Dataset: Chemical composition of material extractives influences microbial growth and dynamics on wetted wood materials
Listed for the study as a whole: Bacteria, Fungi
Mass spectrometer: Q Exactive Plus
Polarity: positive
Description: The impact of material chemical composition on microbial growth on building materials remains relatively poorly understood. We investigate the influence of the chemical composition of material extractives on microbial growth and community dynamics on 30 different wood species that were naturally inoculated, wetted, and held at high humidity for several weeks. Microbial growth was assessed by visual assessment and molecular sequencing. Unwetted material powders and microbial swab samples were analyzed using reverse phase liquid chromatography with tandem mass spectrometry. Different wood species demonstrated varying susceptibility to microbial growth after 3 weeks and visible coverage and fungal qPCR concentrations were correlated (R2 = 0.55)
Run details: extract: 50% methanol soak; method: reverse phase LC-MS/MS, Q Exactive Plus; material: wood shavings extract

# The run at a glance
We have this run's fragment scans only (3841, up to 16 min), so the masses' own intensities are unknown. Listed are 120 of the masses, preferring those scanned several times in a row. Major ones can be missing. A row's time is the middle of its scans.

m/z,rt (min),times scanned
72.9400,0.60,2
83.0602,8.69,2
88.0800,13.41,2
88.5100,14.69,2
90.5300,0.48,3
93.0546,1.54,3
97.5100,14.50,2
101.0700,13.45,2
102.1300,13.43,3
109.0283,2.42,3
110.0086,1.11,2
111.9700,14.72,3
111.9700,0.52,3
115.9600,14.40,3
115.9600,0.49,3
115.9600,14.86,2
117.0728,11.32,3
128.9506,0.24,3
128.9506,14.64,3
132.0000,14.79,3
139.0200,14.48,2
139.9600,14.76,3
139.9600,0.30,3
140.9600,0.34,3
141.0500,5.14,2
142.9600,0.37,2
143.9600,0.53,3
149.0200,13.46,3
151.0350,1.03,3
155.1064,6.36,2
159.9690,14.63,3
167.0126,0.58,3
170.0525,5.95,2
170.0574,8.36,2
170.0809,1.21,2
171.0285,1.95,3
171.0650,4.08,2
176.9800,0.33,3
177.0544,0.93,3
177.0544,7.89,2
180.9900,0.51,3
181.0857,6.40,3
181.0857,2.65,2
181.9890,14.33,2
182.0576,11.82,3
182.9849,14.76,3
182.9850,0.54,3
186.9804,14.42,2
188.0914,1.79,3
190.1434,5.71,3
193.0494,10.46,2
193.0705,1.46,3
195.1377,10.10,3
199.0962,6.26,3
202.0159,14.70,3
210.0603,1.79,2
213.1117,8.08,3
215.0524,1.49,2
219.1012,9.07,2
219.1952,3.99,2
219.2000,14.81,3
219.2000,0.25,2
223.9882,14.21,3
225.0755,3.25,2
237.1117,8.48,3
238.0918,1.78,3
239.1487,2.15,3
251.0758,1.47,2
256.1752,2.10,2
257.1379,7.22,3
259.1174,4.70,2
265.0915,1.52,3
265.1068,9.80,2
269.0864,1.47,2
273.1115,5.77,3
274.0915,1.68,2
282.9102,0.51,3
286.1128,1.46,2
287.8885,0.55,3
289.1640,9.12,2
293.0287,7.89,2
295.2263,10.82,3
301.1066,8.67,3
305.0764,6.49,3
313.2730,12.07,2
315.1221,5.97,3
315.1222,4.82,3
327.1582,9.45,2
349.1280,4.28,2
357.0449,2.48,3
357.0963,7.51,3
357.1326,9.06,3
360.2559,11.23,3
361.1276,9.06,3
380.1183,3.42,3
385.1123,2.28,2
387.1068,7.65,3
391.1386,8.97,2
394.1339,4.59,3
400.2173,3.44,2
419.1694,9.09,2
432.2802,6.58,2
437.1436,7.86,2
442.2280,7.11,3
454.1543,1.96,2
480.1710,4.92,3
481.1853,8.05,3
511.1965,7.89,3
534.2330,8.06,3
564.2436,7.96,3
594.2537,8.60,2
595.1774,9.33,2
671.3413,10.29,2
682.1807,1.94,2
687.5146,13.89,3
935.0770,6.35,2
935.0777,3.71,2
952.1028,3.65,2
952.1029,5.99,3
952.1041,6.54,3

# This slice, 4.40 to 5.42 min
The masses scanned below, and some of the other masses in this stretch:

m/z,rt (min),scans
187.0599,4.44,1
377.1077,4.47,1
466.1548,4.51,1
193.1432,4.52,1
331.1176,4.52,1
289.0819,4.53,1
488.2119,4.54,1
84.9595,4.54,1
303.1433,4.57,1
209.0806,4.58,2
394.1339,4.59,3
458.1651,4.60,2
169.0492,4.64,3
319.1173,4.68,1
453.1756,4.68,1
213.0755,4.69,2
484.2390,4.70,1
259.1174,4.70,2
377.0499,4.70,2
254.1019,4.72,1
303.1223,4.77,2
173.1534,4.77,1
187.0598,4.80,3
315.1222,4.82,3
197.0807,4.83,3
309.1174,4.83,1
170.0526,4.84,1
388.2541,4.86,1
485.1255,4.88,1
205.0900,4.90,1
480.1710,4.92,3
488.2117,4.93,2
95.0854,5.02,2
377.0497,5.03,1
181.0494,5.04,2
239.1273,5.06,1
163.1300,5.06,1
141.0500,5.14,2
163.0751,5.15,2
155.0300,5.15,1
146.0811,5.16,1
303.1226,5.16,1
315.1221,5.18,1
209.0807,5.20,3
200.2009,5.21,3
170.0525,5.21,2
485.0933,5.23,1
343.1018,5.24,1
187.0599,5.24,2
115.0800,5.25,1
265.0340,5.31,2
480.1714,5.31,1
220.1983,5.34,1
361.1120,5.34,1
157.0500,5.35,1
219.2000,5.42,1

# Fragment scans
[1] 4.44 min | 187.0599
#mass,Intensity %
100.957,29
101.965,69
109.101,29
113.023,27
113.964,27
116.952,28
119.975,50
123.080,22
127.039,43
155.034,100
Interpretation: C8H11O5+; most likely C8H10O5 as [M+H]+. No structure assigned. Some main peaks are unassigned, so the spectrum may be mixed.

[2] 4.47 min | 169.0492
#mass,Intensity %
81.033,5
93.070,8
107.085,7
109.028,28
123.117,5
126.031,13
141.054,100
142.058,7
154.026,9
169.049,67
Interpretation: Composition C8H9O4+; not identified further.
Assigned peaks:
81.033: C5H5O+ (loss of C3H4O3)
109.028: C6H5O2+ (loss of C2H4O2)
126.031: C6H6O3+•
141.054: C7H9O3+ (loss of CO)
169.049: C8H9O4+ precursor

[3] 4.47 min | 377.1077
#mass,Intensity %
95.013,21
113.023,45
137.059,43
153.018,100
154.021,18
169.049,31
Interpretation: Composition C15H21O11+; not identified further. Another ion of the same compound would help confirm this.
Assigned peaks:
95.013: C5H3O2+
113.023: C5H5O3+
137.059: C8H9O2+
153.018: C7H5O4+
169.049: C8H9O4+

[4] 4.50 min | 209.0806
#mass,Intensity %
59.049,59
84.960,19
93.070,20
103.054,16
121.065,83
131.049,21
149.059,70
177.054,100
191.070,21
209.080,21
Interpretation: Composition C11H13O4+; not identified further.
Assigned peaks:
59.049: C3H7O+
93.070: C7H9+
103.054: C8H7+
121.065: C8H9O+ (loss of C3H4O3)
131.049: C9H7O+ (loss of C2H6O3)
149.059: C9H9O2+ (loss of C2H4O2)
177.054: C10H9O3+ (loss of CH4O)
191.070: C11H11O3+ (loss of H2O)
209.080: C11H13O4+ precursor

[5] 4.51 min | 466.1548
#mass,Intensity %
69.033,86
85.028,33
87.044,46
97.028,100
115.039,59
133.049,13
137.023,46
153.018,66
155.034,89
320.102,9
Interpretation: C18H28NO13+; most likely C18H24O13 as [M+NH4]+. No structure assigned.
Chance of each structure for C18H24O13 [M+NH4]+:
0.07 O=C(OC1OC(COC2OCC(O)(CO)C2O)C(O)C(O)C1O)c1ccc(O)c(O)c1
0.04 O=C(O)c1ccc(O)c(OC2OC(COC3OCC(O)(CO)C3O)C(O)C(O)C2O)c1 (in silico)
0.04 O=C(O)c1ccc(OC2OC(COC3OCC(O)(CO)C3O)C(O)C(O)C2O)c(O)c1 (in silico)
0.85 none of these
Assigned peaks:
69.033: C4H5O+
85.028: C4H5O2+
87.044: C4H7O2+
97.028: C5H5O2+
115.039: C5H7O3+
133.049: C5H9O4+
137.023: C7H5O3+
153.018: C7H5O4+
155.034: C7H7O4+

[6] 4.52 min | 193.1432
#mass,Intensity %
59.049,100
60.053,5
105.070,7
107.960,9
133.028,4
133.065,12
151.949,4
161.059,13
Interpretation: C9H21O4+; most likely C9H20O4 as [M+H]+. No structure assigned. Likely class: Organooxygen compounds.
Chance of each structure for C9H20O4 [M+H]+:
0.26 2-[2-(2-hydroxypropoxy)propoxy]propan-1-ol, CC(O)COC(C)COC(C)CO
0.03 3-[3-(3-hydroxypropoxy)propoxy]propan-1-ol, OCCCOCCCOCCCO
0.71 none of these
Assigned peaks:
59.049: C3H7O+
105.070: C8H9+

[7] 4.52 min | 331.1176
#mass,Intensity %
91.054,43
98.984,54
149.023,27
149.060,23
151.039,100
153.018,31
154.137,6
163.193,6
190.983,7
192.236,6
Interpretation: C18H19O6+; most likely C18H18O6 as [M+H]+. No structure assigned.
Assigned peaks:
91.054: C7H7+
149.023: C8H5O3+
149.060: C9H9O2+
151.039: C8H7O3+
153.018: C7H5O4+

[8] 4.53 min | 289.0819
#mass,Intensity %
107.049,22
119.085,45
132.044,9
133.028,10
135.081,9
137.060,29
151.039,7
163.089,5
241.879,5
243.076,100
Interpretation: C14H13N2O5+; most likely C14H12N2O5 as [M+H]+. No structure assigned.
Assigned peaks:
107.049: C7H7O+
132.044: C8H6NO+
133.028: C8H5O2+
137.060: C8H9O2+
151.039: C8H7O3+
243.076: C13H11N2O3+ (loss of CH2O2)

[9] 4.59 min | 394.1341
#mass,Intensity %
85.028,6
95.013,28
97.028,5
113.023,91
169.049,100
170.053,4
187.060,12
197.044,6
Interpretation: Composition C15H24NO11+; not identified further.
Assigned peaks:
85.028: C4H5O2+
95.013: C5H3O2+
97.028: C5H5O2+
113.023: C5H5O3+
169.049: C8H9O4+
187.060: C8H11O5+
197.044: C9H9O5+

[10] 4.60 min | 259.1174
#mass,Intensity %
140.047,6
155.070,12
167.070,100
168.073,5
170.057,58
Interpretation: C12H19O6+; most likely C12H18O6 as [M+H]+. No structure assigned. Likely class: Benzene and substituted derivatives.
Assigned peaks:
155.070: C8H11O3+
167.070: C9H11O3+ (loss of C3H8O3)
170.057: C8H10O4+•

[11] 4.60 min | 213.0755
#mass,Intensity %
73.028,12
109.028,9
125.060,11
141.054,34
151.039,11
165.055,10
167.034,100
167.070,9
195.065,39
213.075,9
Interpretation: C10H13O5+; most likely C10H12O5 as [M+H]+. No structure assigned. Likely class: Organooxygen compounds.
Chance of each structure for C10H12O5 [M+H]+:
0.19 COc1cc(C(=O)CCO)cc(O)c1O (in silico)
0.06 5-(1,3-dioxolan-2-yl)-3-methoxybenzene-1,2-diol, COc1cc(C2OCCO2)cc(O)c1O
0.75 none of these
Assigned peaks:
73.028: C3H5O2+
109.028: C6H5O2+
125.060: C7H9O2+ (loss of C3H4O3)
141.054: C7H9O3+ (loss of C3H4O2)
151.039: C8H7O3+ (loss of C2H6O2)
165.055: C9H9O3+ (loss of CH4O2)
167.034: C8H7O4+ (loss of C2H6O)
167.070: C9H11O3+ (loss of CH2O2)
195.065: C10H11O4+ (loss of H2O)
213.075: C10H13O5+ precursor

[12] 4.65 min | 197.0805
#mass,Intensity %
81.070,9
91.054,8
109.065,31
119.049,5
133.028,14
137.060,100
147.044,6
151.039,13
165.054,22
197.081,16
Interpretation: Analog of 1-(2,4-dihydroxy-5-methylphenyl)-2-(4-methylphenoxy)ethanone (Cc1ccc(OCC(=O)c2cc(C)c(O)cc2O)cc1); mass difference -76.0313, -C6H4. So [M+H]+ of C10H12O4. The link is tentative.
Assigned peaks:
81.070: C6H9+
91.054: C7H7+
109.065: C7H9O+ (loss of C3H4O3)
119.049: C8H7O+ (loss of C2H6O3)
137.060: C8H9O2+ (loss of C2H4O2)
147.044: C9H7O2+
151.039: C8H7O3+ (loss of C2H6O)
165.054: C9H9O3+ (loss of CH4O)
197.081: C10H13O4+ precursor

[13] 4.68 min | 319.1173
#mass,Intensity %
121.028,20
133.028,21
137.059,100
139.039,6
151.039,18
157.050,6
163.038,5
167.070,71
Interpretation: C17H19O6+; most likely C17H18O6 as [M+H]+. No structure assigned. Likely class: Stilbenes.
Assigned peaks:
121.028: C7H5O2+
133.028: C8H5O2+
137.059: C8H9O2+
139.039: C7H7O3+
151.039: C8H7O3+
157.050: C7H9O4+
163.038: C9H7O3+
167.070: C9H11O3+

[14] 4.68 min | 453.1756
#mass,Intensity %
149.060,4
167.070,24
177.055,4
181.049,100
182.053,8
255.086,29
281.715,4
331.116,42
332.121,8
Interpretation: Best ion formula, uncertain: C22H29O10+. This scan alone may not settle the call.
Assigned peaks:
149.060: C9H9O2+
167.070: C9H11O3+
177.055: C10H9O3+
181.049: C9H9O4+
255.086: C12H15O6+
331.116: C18H19O6+

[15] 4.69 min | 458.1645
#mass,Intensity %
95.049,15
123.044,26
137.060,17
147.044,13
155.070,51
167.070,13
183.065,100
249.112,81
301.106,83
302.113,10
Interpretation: C20H28NO11+; most likely C20H24O11 as [M+NH4]+. No structure assigned.
Assigned peaks:
95.049: C6H7O+
123.044: C7H7O2+
137.060: C8H9O2+
147.044: C9H7O2+
155.070: C8H11O3+
167.070: C9H11O3+
183.065: C9H11O4+
249.112: C14H17O4+
301.106: C17H17O5+

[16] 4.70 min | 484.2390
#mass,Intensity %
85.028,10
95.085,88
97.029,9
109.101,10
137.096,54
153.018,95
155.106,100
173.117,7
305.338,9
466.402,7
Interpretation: C20H38NO12+; most likely C20H34O12 as [M+NH4]+. No structure assigned.
Assigned peaks:
85.028: C4H5O2+
95.085: C7H11+
97.029: C5H5O2+
109.101: C8H13+
137.096: C9H13O+
153.018: C7H5O4+
155.106: C9H15O2+
173.117: C9H17O3+

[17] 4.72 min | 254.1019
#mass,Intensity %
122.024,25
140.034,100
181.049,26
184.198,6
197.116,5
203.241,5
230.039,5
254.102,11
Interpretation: C12H16NO5+; most likely C12H15NO5 as [M+H]+. No structure assigned.
Assigned peaks:
122.024: C6H4NO2+
140.034: C6H6NO3+
181.049: C9H9O4+ (loss of C3H7NO)
254.102: C12H16NO5+ precursor

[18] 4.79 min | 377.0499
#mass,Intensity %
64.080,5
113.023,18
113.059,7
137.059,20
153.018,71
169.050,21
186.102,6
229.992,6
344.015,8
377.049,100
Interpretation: Best formula C17H12O10 as [M+H]+; not identified further.
Assigned peaks:
113.023: C5H5O3+
153.018: C7H5O4+
377.049: C17H13O10+ precursor

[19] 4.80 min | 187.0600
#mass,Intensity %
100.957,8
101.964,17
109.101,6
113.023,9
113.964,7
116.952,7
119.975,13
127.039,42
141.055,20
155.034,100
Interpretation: C8H11O5+; most likely C8H10O5 as [M+H]+. No structure assigned.
Chance of each structure for C8H10O5 [M+H]+:
0.32 methyl 2-(3-methoxy-5-oxo-2H-furan-2-yl)acetate, COC(=O)CC1OC(=O)C=C1OC
0.04 methyl 5-hydroxy-4,5-dimethyl-2-oxofuran-3-carboxylate, COC(=O)C1=C(C)C(C)(O)OC1=O
0.64 none of these
Assigned peaks:
113.023: C5H5O3+ (loss of C3H6O2)
127.039: C6H7O3+ (loss of C2H4O2)
141.055: C7H9O3+ (loss of CH2O2)
155.034: C7H7O4+ (loss of CH4O)

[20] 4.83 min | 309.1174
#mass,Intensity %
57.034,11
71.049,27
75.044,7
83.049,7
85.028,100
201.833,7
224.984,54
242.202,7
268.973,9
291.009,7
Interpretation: Composition C12H21O9+; not identified further.
Assigned peaks:
57.034: C3H5O+
71.049: C4H7O+
75.044: C3H7O2+
83.049: C5H7O+
85.028: C4H5O2+

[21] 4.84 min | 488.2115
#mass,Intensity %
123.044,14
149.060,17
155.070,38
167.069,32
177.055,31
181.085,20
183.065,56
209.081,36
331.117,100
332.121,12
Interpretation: C22H34NO11+; most likely C22H30O11 as [M+NH4]+. No structure assigned.
Chance of each structure for C22H30O11 [M+NH4]+:
0.16 COc1cc(C(O)C(CO)Oc2c(OC)cc(C(O)C(O)CO)cc2OC)cc(OC)c1O (in silico)
0.84 none of these
Assigned peaks:
123.044: C7H7O2+
149.060: C9H9O2+
155.070: C8H11O3+
167.069: C9H11O3+
177.055: C10H9O3+
181.085: C10H13O3+
183.065: C9H11O4+
209.081: C11H13O4+

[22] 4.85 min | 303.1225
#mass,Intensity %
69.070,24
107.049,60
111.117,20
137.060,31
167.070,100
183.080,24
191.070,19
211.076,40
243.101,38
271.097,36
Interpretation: C17H19O5+; most likely C17H18O5 as [M+H]+. No structure assigned.
Assigned peaks:
69.070: C5H9+
107.049: C7H7O+
137.060: C8H9O2+
167.070: C9H11O3+
183.080: C13H11O+
191.070: C11H11O3+
211.076: C14H11O2+ (loss of C3H8O3)
243.101: C15H15O3+ (loss of C2H4O2)
271.097: C16H15O4+ (loss of CH4O)

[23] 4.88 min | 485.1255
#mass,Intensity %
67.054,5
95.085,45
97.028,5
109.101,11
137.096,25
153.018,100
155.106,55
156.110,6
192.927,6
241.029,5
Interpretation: C19H26NaO13+; most likely C19H26O13 as [M+Na]+. No structure assigned. Likely class: Organooxygen compounds. Another ion of the same compound would help confirm this.
Assigned peaks:
67.054: C5H7+
95.085: C7H11+
97.028: C5H5O2+
109.101: C8H13+
137.096: C9H13O+
153.018: C7H5O4+
155.106: C9H15O2+

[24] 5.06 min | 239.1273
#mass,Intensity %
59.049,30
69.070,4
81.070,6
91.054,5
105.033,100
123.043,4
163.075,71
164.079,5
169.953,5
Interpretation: C13H19O4+; most likely C13H18O4 as [M+H]+. No structure assigned.
Chance of each structure for C13H18O4 [M+H]+:
0.14 2-[2-(2-methoxyethoxy)ethoxy]-1-phenylethanone, COCCOCCOCC(=O)c1ccccc1
0.09 1-(2-hydroxypropoxy)propan-2-yl benzoate, CC(O)COCC(C)OC(=O)c1ccccc1
0.77 none of these
Assigned peaks:
59.049: C3H7O+
69.070: C5H9+
81.070: C6H9+
91.054: C7H7+
105.033: C7H5O+
123.043: C7H7O2+
163.075: C10H11O2+ (loss of C3H8O2)

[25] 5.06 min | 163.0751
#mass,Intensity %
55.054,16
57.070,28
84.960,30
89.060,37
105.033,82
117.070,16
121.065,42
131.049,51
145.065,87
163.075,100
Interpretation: Composition C10H11O2+; not identified further. Possibly formed in the source.
Assigned peaks:
55.054: C4H7+
105.033: C7H5O+ (loss of C3H6O)
117.070: C9H9+ (loss of CH2O2)
121.065: C8H9O+ (loss of C2H2O)
131.049: C9H7O+ (loss of CH4O)
145.065: C10H9O+ (loss of H2O)
163.075: C10H11O2+ precursor

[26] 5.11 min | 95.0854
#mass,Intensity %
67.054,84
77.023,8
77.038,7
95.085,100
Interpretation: Composition C7H11+; not identified further.
Assigned peaks:
67.054: C5H7+ (loss of C2H4)
95.085: C7H11+ precursor

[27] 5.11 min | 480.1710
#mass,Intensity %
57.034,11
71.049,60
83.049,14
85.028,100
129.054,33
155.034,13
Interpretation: This mass peaks at the same time as that of scan 23, and the two masses fit one molecule, C19H26O13, as [M+Na]+ there and [M+NH4]+ here. That would make the ion C19H30NO13+.
Assigned peaks:
57.034: C3H5O+
71.049: C4H7O+
83.049: C5H7O+
85.028: C4H5O2+
129.054: C6H9O3+
155.034: C7H7O4+

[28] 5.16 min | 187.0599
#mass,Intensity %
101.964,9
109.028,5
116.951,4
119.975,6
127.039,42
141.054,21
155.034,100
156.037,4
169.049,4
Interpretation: C8H11O5+; most likely C8H10O5 as [M+H]+. No structure assigned.
Chance of each structure for C8H10O5 [M+H]+:
0.08 5,6-dimethoxybenzene-1,2,4-triol, COc1c(O)cc(O)c(O)c1OC
0.07 3,6-dimethoxybenzene-1,2,4-triol, COc1cc(O)c(OC)c(O)c1O (in silico)
0.04 2,4-dimethoxybenzene-1,3,5-triol, COc1c(O)cc(O)c(OC)c1O
0.04 4R-Talactone B, COC(=O)CC1=C(O)C(=O)OC1C
0.77 none of these
Assigned peaks:
109.028: C6H5O2+ (loss of C2H6O3)
127.039: C6H7O3+ (loss of C2H4O2)
141.054: C7H9O3+ (loss of CH2O2)
155.034: C7H7O4+ (loss of CH4O)
169.049: C8H9O4+ (loss of H2O)

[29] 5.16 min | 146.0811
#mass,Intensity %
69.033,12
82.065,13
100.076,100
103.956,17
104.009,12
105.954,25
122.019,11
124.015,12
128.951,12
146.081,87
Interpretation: C6H12NO3+; most likely C6H11NO3 as [M+H]+. No structure assigned. Likely class: Carboxylic acids and derivatives.
Chance of each structure for C6H11NO3 [M+H]+:
0.04 CN1CC(O)CC1C(=O)O
0.04 O=C(O)C1CCC(O)CN1
0.03 O=C(O)C1CC(O)CCN1
0.89 none of these
Assigned peaks:
69.033: C4H5O+ (loss of C2H7NO2)
82.065: C5H8N+ (loss of CH2O2 + H2O)
100.076: C5H10NO+ (loss of CH2O2)
146.081: C6H12NO3+ precursor

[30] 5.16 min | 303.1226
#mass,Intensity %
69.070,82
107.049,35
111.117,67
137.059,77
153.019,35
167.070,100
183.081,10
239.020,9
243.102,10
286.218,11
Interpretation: C17H19O5+; most likely C17H18O5 as [M+H]+. No structure assigned.
Assigned peaks:
69.070: C5H9+
107.049: C7H7O+
137.059: C8H9O2+
153.019: C7H5O4+
167.070: C9H11O3+
183.081: C13H11O+
243.102: C15H15O3+ (loss of C2H4O2)

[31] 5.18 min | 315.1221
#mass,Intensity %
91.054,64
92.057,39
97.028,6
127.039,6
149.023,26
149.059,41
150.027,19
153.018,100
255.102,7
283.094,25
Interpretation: C18H19O5+; most likely C18H18O5 as [M+H]+. No structure assigned.
Assigned peaks:
91.054: C7H7+
97.028: C5H5O2+
127.039: C6H7O3+
149.023: C8H5O3+
149.059: C9H9O2+
153.018: C7H5O4+
255.102: C16H15O3+ (loss of C2H4O2)

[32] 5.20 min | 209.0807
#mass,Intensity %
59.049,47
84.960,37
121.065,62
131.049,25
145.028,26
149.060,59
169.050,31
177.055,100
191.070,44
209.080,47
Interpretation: Composition C11H13O4+; not identified further.
Chance of each structure for C11H12O4 [M+H]+:
0.19 Sinapaldehyde, COc1cc(C=CC=O)cc(OC)c1O
0.06 Methyl ferulate, COC(=O)C=Cc1ccc(O)c(OC)c1
0.75 none of these
Assigned peaks:
59.049: C3H7O+
121.065: C8H9O+ (loss of C3H4O3)
131.049: C9H7O+ (loss of C2H6O3)
145.028: C9H5O2+
149.060: C9H9O2+ (loss of C2H4O2)
169.050: C8H9O4+ (loss of C3H4)
177.055: C10H9O3+ (loss of CH4O)
191.070: C11H11O3+ (loss of H2O)
209.080: C11H13O4+ precursor

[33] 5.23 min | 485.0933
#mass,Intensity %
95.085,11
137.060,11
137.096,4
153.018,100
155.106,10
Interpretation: Likely O=C(OCC1OC(OC(=O)c2cc(O)c(O)c(O)c2)C(O)C(O)C1O)c1cc(O)c(O)c(O)c1 or a close isomer (C20H20O14, [M+H]+).
Assigned peaks:
95.085: C7H11+
137.060: C8H9O2+
137.096: C9H13O+
153.018: C7H5O4+
155.106: C9H15O2+

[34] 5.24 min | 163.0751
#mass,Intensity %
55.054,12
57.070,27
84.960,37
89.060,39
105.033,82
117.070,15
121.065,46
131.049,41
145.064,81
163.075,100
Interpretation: Composition C10H11O2+; not identified further.
Assigned peaks:
55.054: C4H7+
105.033: C7H5O+ (loss of C3H6O)
117.070: C9H9+ (loss of CH2O2)
121.065: C8H9O+ (loss of C2H2O)
131.049: C9H7O+ (loss of CH4O)
145.064: C10H9O+ (loss of H2O)
163.075: C10H11O2+ precursor

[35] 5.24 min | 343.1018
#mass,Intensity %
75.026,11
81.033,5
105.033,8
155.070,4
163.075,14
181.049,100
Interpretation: Best ion formula, uncertain: C15H19O9+.
Assigned peaks:
81.033: C5H5O+
105.033: C7H5O+
155.070: C8H11O3+
163.075: C10H11O2+
181.049: C9H9O4+

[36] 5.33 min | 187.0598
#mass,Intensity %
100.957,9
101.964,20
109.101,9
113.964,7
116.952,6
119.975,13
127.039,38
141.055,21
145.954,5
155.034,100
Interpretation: C8H11O5+; most likely C8H10O5 as [M+H]+. No structure assigned.
Chance of each structure for C8H10O5 [M+H]+:
0.32 methyl 2-(3-methoxy-5-oxo-2H-furan-2-yl)acetate, COC(=O)CC1OC(=O)C=C1OC
0.04 methyl 5-hydroxy-4,5-dimethyl-2-oxofuran-3-carboxylate, COC(=O)C1=C(C)C(C)(O)OC1=O
0.64 none of these
Assigned peaks:
127.039: C6H7O3+ (loss of C2H4O2)
141.055: C7H9O3+ (loss of CH2O2)
155.034: C7H7O4+ (loss of CH4O)

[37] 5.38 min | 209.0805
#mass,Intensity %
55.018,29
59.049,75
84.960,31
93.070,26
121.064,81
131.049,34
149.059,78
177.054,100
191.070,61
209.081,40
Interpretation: Composition C11H13O4+; not identified further.
Assigned peaks:
55.018: C3H3O+
59.049: C3H7O+
93.070: C7H9+
121.064: C8H9O+ (loss of C3H4O3)
131.049: C9H7O+ (loss of C2H6O3)
149.059: C9H9O2+ (loss of C2H4O2)
177.054: C10H9O3+ (loss of CH4O)
191.070: C11H11O3+ (loss of H2O)
209.081: C11H13O4+ precursor

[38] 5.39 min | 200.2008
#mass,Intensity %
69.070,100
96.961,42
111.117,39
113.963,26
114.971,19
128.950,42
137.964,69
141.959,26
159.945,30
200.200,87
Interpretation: Best ion formula, uncertain: C12H26NO+. The call may need more than this one scan. Some main peaks are unassigned, so the spectrum may be mixed.

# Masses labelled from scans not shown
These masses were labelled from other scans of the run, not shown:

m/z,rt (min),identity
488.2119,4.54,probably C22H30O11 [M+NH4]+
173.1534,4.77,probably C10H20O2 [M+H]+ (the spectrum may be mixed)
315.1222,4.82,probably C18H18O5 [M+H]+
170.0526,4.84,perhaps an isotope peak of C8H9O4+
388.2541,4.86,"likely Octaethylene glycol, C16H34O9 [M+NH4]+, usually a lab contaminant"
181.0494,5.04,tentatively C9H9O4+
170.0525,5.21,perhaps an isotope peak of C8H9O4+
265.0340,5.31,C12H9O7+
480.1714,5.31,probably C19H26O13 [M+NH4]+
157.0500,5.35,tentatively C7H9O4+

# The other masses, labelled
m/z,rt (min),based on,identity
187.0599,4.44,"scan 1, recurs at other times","probably C8H10O5 [M+H]+ (the spectrum may be mixed) (perhaps background, or a peak's tail)"
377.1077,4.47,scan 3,probably C15H21O11+
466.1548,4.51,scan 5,probably C18H24O13 [M+NH4]+
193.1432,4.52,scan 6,probably C9H20O4 [M+H]+
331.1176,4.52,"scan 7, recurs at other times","probably C18H18O6 [M+H]+ (perhaps background, or a peak's tail)"
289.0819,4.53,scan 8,probably C14H12N2O5 [M+H]+
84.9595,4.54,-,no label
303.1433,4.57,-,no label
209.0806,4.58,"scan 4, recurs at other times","C11H13O4+ (perhaps background, or a peak's tail)"
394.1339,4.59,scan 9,C15H24NO11+
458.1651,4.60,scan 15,probably C20H24O11 [M+NH4]+
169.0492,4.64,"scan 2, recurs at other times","C8H9O4+ (perhaps background, or a peak's tail)"
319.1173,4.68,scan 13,probably C17H18O6 [M+H]+
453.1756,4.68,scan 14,tentatively C22H29O10+
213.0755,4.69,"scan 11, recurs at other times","probably C10H12O5 [M+H]+ (perhaps background, or a peak's tail)"
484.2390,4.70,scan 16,probably C20H34O12 [M+NH4]+
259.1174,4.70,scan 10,probably C12H18O6 [M+H]+
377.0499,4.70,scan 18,probably C17H12O10 [M+H]+
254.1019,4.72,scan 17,probably C12H15NO5 [M+H]+
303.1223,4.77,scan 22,probably C17H18O5 [M+H]+
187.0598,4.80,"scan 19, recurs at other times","probably C8H10O5 [M+H]+ (perhaps background, or a peak's tail)"
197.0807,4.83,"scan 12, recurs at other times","probably C10H12O4 [M+H]+ (perhaps background, or a peak's tail)"
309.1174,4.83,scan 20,C12H21O9+
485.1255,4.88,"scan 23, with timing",probably [M+Na]+ of the molecule that gives 480.1710 (C19H26O13)
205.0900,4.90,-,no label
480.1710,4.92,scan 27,probably C19H26O13 [M+NH4]+
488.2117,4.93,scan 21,probably C22H30O11 [M+NH4]+
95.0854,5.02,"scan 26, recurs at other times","C7H11+ (perhaps background, or a peak's tail)"
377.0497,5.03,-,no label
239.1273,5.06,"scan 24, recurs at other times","probably C13H18O4 [M+H]+ (perhaps background, or a peak's tail)"
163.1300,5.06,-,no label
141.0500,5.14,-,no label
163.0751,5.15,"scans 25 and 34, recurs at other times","C10H11O2+ (perhaps background, or a peak's tail)"
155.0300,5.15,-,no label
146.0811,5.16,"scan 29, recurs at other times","probably C6H11NO3 [M+H]+ (perhaps background, or a peak's tail)"
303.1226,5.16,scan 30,probably C17H18O5 [M+H]+
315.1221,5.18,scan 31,probably C18H18O5 [M+H]+
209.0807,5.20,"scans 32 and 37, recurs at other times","C11H13O4+ (perhaps background, or a peak's tail)"
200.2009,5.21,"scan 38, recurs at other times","tentatively C12H26NO+ (the spectrum may be mixed) (perhaps background, or a peak's tail)"
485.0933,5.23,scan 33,"likely O=C(OCC1OC(OC(=O)c2cc(O)c(O)c(O)c2)C(O)C(O)C1O)c1cc(O)c(O)c(O)c1 or an isomer, C20H20O14 [M+H]+"
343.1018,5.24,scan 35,tentatively C15H19O9+
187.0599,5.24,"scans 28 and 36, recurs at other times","probably C8H10O5 [M+H]+ (perhaps background, or a peak's tail)"
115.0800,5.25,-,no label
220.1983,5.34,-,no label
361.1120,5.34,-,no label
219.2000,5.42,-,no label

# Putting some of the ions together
- At 4.92 min, 2 masses probably come from one molecule, C19H26O13: 480.1710 [M+NH4]+ and 485.1255 [M+Na]+.